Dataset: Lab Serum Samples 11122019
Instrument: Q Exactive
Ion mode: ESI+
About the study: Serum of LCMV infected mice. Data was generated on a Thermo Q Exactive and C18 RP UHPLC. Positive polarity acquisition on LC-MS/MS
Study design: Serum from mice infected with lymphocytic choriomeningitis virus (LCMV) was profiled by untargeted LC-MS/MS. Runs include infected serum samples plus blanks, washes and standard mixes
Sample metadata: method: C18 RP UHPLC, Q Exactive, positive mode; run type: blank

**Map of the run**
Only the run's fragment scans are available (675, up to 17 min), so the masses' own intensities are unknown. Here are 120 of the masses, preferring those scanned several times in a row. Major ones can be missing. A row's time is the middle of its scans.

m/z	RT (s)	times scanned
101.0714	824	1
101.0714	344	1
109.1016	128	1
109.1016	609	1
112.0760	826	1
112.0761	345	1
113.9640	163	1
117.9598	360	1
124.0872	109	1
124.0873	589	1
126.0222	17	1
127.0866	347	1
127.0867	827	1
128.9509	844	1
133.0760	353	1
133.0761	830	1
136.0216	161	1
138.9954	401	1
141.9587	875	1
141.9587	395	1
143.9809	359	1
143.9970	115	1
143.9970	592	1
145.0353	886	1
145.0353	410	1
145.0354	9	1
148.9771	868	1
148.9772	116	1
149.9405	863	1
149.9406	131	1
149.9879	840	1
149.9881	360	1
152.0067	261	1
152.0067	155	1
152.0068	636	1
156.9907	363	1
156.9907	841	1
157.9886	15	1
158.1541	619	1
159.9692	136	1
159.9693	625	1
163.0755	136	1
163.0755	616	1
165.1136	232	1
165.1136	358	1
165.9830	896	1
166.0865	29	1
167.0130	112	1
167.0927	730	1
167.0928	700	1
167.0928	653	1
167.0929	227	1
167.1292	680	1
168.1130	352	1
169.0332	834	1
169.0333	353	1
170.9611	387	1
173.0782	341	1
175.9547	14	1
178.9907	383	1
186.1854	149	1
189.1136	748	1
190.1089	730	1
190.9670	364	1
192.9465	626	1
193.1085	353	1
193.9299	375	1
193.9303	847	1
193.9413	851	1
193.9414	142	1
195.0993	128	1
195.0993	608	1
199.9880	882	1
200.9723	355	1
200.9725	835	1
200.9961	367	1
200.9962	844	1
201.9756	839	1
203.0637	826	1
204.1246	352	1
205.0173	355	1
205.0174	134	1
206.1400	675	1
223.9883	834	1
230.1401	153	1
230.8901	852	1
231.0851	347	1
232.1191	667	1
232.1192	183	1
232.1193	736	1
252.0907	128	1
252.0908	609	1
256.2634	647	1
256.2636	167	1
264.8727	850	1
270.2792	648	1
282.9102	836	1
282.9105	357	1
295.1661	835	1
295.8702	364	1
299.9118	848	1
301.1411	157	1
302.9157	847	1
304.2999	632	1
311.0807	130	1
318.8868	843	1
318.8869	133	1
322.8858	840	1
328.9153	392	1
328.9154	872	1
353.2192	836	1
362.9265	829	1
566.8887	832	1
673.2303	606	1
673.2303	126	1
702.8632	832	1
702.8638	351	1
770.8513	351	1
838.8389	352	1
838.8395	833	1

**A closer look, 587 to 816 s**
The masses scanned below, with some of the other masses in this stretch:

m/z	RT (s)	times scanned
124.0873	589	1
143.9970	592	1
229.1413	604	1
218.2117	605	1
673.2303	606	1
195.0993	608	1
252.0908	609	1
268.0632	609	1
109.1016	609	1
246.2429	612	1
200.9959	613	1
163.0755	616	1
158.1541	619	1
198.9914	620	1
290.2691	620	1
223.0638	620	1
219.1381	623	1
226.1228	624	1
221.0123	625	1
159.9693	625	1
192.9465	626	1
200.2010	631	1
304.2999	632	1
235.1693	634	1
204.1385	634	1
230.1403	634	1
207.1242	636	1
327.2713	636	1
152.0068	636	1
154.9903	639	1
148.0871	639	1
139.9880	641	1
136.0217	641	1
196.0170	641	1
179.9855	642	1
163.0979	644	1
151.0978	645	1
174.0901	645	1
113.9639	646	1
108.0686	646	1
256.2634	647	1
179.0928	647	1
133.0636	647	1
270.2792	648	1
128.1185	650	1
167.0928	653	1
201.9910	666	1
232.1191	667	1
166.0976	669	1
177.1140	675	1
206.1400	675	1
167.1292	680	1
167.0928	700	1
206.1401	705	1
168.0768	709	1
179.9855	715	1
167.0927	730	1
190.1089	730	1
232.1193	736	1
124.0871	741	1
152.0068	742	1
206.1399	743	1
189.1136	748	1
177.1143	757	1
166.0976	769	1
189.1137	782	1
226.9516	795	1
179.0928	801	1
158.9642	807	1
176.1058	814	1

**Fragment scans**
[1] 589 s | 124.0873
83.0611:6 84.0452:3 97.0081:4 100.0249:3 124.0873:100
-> Composition C6H10N3+; not identified further. A better scan would help confirm this.

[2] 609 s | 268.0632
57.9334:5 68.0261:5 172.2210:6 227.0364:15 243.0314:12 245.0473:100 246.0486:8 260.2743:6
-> Probably not a sample metabolite as such: iron adduct ion, FeC11H18NO3+. Estimated probability 0.57.

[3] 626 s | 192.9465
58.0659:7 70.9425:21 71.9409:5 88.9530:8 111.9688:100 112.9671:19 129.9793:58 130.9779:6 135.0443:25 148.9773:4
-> Likely inorganic or metal-containing ion. Estimated probability 0.80.

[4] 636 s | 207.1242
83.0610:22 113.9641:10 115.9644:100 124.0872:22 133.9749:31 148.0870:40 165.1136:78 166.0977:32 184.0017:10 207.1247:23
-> Composition C10H15N4O+; not identified further. Estimated probability 0.95.
Fragment ions: 83.0610 C4H7N2+ | 124.0872 C6H10N3+ loss of C4H5NO | 148.0870 C8H10N3+ loss of C2H5NO | 165.1136 C8H13N4+ loss of C2H2O | 166.0977 C8H12N3O+ loss of C2H3N | 207.1247 precursor

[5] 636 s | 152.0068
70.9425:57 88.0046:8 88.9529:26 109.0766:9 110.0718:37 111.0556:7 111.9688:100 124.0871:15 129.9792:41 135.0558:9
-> Composition C3H3N3NaO3+; not identified further. This ion alone may not settle the call. Some main peaks are unassigned, so the spectrum may be mixed.

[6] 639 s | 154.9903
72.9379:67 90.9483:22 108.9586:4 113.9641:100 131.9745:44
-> Likely inorganic or metal-containing ion. Estimated probability 0.80.

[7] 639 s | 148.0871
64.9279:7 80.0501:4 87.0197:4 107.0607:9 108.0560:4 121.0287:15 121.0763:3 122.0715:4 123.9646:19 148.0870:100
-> Ion formula probably C8H10N3+.

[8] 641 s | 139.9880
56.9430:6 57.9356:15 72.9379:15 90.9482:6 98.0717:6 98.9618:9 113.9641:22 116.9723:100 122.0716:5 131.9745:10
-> Likely inorganic or metal-containing ion. Estimated probability 0.80.

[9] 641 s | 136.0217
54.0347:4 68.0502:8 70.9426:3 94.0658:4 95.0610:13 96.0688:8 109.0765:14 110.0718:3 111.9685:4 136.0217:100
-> No confident formula. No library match.

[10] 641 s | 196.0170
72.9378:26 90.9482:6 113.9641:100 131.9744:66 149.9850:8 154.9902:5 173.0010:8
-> Likely inorganic or metal-containing ion. Estimated probability 0.80.

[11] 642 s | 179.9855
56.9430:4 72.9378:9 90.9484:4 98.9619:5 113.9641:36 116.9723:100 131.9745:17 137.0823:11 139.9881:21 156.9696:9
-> Probably not a sample metabolite as such: iron adduct ion, FeC5H6N3O+. Estimated probability 0.97.

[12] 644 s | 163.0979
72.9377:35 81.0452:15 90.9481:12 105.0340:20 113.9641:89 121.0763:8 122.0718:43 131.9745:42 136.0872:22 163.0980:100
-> Composition C8H11N4+; not identified further.

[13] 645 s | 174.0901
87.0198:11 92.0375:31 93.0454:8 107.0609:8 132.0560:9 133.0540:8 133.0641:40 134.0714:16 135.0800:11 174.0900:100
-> By mass alone: 134.0714 C7H8N3+, 132.0560 C7H6N3+, 107.0609 C6H7N2+. No confident formula. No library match.

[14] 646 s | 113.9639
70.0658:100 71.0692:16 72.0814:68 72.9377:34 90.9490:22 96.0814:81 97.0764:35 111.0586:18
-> Probably not a sample metabolite as such: iron adduct ion, FeC2H4NO+. A better scan would help confirm this. Estimated probability 0.95.

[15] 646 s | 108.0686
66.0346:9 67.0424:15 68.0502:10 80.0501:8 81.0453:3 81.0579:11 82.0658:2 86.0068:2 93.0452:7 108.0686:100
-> Neutral losses: HCN to 81.0579. By mass alone: 93.0452 C5H5N2+, 81.0453 C4H5N2+, 80.0501 C5H6N+, 68.0502 C4H6N+, 66.0346 C4H4N+. No confident formula. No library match.

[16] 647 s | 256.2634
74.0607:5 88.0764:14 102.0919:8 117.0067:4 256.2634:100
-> [M+H]+ of C16H33NO; probably Palmitamide, CCCCCCCCCCCCCCCC(N)=O or a near isomer. Estimated probability 0.83.
Structure candidates for C16H33NO [M+H]+, most likely first: Palmitamide, CCCCCCCCCCCCCCCC(N)=O, p=0.48 | something else, p=0.52
Fragment ions: 74.0607 C3H8NO+ | 88.0764 C4H10NO+ | 102.0919 C5H12NO+ | 256.2634 precursor

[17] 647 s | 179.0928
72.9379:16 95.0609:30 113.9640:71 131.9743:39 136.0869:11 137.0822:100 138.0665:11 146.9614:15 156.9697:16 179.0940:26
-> Ion formula probably C8H11N4O+.

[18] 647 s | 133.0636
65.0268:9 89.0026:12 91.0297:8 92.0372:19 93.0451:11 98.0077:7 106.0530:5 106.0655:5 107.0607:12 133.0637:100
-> Neutral losses: HCN to 106.0530. By mass alone: 93.0451 C5H5N2+, 91.0297 C5H3N2+. No confident formula. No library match.

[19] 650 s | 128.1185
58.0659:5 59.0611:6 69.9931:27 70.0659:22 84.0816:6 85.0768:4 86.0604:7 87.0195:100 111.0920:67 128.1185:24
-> Ion formula probably C6H14N3+.

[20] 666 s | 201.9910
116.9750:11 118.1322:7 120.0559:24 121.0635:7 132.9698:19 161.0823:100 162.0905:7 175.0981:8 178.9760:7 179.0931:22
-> Probably not a sample metabolite as such: iron adduct ion, FeC4H8N3O3+. A better scan would help confirm this. Estimated probability 0.94.

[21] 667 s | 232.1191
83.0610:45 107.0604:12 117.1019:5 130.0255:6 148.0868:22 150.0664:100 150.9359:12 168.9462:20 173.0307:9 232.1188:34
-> Likely formula C11H13N5O ([M+H]+, ion C11H14N5O+). A better scan would help confirm this. Estimated probability 0.78.
Fragment ions: 83.0610 C4H7N2+ | 107.0604 C6H7N2+ | 148.0868 C8H10N3+ loss of C3H4N2O | 150.0664 C7H8N3O+ loss of C4H6N2 | 232.1188 precursor

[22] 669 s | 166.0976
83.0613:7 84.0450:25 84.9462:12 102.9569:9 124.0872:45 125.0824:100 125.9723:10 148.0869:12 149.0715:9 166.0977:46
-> Ion formula probably C8H12N3O+.

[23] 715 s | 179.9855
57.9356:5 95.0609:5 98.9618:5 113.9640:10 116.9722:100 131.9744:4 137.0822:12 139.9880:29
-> Probably not a sample metabolite as such: iron adduct ion, FeC5H6N3O+. Estimated probability 0.97.

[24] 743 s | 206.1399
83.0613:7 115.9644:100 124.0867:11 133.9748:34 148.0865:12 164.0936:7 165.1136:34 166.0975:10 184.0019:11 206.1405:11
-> Ion formula probably C10H16N5+. This ion alone may not settle the call. Some main peaks are unassigned, so the spectrum may be mixed.

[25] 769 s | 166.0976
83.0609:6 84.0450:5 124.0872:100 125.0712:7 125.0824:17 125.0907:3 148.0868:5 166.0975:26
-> Likely formula C8H11N3O ([M+H]+, ion C8H12N3O+). Estimated probability 0.89.
Structure candidates for C8H11N3O [M+H]+, most likely first: N-(2,5-dimethylpyrimidin-4-yl)acetamide, CC(=O)Nc1nc(C)ncc1C (in silico), p=0.09 | CC(=O)Nc1cnc(C)nc1C (in silico), p=0.04 | CC(=O)Nc1nc(C)cnc1C (in silico), p=0.04 | something else, p=0.83
Fragment ions: 83.0609 C4H7N2+ loss of C4H5NO | 84.0450 C4H6NO+ loss of C4H6N2 | 124.0872 C6H10N3+ loss of C2H2O | 125.0712 C6H9N2O+ loss of C2H3N | 148.0868 C8H10N3+ loss of H2O | 166.0975 precursor

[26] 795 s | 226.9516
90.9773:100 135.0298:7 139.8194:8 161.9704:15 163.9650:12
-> Likely salt cluster ion. Estimated probability 0.65.

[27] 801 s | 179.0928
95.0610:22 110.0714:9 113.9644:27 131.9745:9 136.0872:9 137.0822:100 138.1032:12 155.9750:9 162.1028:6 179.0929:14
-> Ion formula probably C8H11N4O+. Estimated probability 0.78.
Fragment ions: 95.0610 C5H7N2+ loss of C3H4N2O | 110.0714 C5H8N3+ loss of C3H3NO | 136.0872 C7H10N3+ loss of HNCO | 137.0822 C6H9N4+ loss of C2H2O | 179.0929 precursor

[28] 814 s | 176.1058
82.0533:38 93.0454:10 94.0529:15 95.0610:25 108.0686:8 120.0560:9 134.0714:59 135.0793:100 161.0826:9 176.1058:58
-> By mass alone: 161.0826 C8H9N4+, 134.0714 C7H8N3+, 120.0560 C6H6N3+. No confident formula. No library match.

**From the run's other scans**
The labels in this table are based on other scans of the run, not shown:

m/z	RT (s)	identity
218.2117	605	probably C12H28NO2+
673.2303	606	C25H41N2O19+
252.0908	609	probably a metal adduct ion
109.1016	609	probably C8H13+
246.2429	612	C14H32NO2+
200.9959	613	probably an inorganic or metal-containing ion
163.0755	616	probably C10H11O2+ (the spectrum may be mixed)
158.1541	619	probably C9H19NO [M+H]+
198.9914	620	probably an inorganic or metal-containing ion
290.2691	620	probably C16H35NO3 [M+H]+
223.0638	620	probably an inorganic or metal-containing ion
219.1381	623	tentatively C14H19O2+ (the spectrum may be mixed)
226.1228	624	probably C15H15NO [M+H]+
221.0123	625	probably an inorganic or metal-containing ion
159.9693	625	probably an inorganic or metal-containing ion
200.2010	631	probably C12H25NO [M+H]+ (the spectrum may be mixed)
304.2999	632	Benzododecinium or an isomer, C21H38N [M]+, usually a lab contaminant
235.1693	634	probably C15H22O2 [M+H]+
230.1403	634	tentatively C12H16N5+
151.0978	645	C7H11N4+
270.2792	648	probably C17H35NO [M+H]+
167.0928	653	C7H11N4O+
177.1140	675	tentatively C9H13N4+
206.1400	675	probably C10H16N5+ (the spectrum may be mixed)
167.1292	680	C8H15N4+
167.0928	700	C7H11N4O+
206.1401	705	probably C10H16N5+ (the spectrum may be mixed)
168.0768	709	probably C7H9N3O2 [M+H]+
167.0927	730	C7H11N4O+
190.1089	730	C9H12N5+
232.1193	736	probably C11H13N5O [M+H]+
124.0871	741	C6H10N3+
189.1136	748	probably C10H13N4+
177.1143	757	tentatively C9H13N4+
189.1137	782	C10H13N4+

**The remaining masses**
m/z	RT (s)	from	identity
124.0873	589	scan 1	probably C6H10N3+
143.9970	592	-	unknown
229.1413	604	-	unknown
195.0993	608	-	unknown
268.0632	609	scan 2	probably an iron adduct ion
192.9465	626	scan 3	probably an inorganic or metal-containing ion
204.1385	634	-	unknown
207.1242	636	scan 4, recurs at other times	C10H15N4O+ (perhaps background, or a peak's tail)
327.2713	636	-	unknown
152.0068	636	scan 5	probably C3H3N3NaO3+ (the spectrum may be mixed)
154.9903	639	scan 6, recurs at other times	probably an inorganic or metal-containing ion (perhaps background, or a peak's tail)
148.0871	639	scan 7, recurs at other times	tentatively C8H10N3+ (perhaps background, or a peak's tail)
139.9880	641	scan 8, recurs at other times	probably an inorganic or metal-containing ion (perhaps background, or a peak's tail)
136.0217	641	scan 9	unknown
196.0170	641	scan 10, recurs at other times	probably an inorganic or metal-containing ion (perhaps background, or a peak's tail)
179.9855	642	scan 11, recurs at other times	probably an iron adduct ion (perhaps background, or a peak's tail)
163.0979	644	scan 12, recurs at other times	probably C8H11N4+ (perhaps background, or a peak's tail)
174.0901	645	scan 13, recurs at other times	unknown (perhaps background, or a peak's tail)
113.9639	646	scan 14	probably an iron adduct ion
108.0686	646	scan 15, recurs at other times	unknown (perhaps background, or a peak's tail)
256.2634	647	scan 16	likely Palmitamide or an isomer, C16H33NO [M+H]+, usually a lab contaminant
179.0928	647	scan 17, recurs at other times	tentatively C8H11N4O+ (perhaps background, or a peak's tail)
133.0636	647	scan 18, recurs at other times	unknown (perhaps background, or a peak's tail)
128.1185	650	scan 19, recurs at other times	tentatively C6H14N3+ (perhaps background, or a peak's tail)
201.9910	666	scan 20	probably an iron adduct ion
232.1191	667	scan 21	probably C11H13N5O [M+H]+
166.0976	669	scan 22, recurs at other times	tentatively C8H12N3O+ (perhaps background, or a peak's tail)
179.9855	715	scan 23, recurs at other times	probably an iron adduct ion (perhaps background, or a peak's tail)
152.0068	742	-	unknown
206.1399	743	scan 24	tentatively C10H16N5+ (the spectrum may be mixed)
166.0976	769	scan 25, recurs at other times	probably C8H11N3O [M+H]+ (perhaps background, or a peak's tail)
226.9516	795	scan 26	probably a salt cluster ion
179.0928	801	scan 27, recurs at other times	tentatively C8H11N4O+ (perhaps background, or a peak's tail)
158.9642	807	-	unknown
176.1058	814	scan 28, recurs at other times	unknown (perhaps background, or a peak's tail)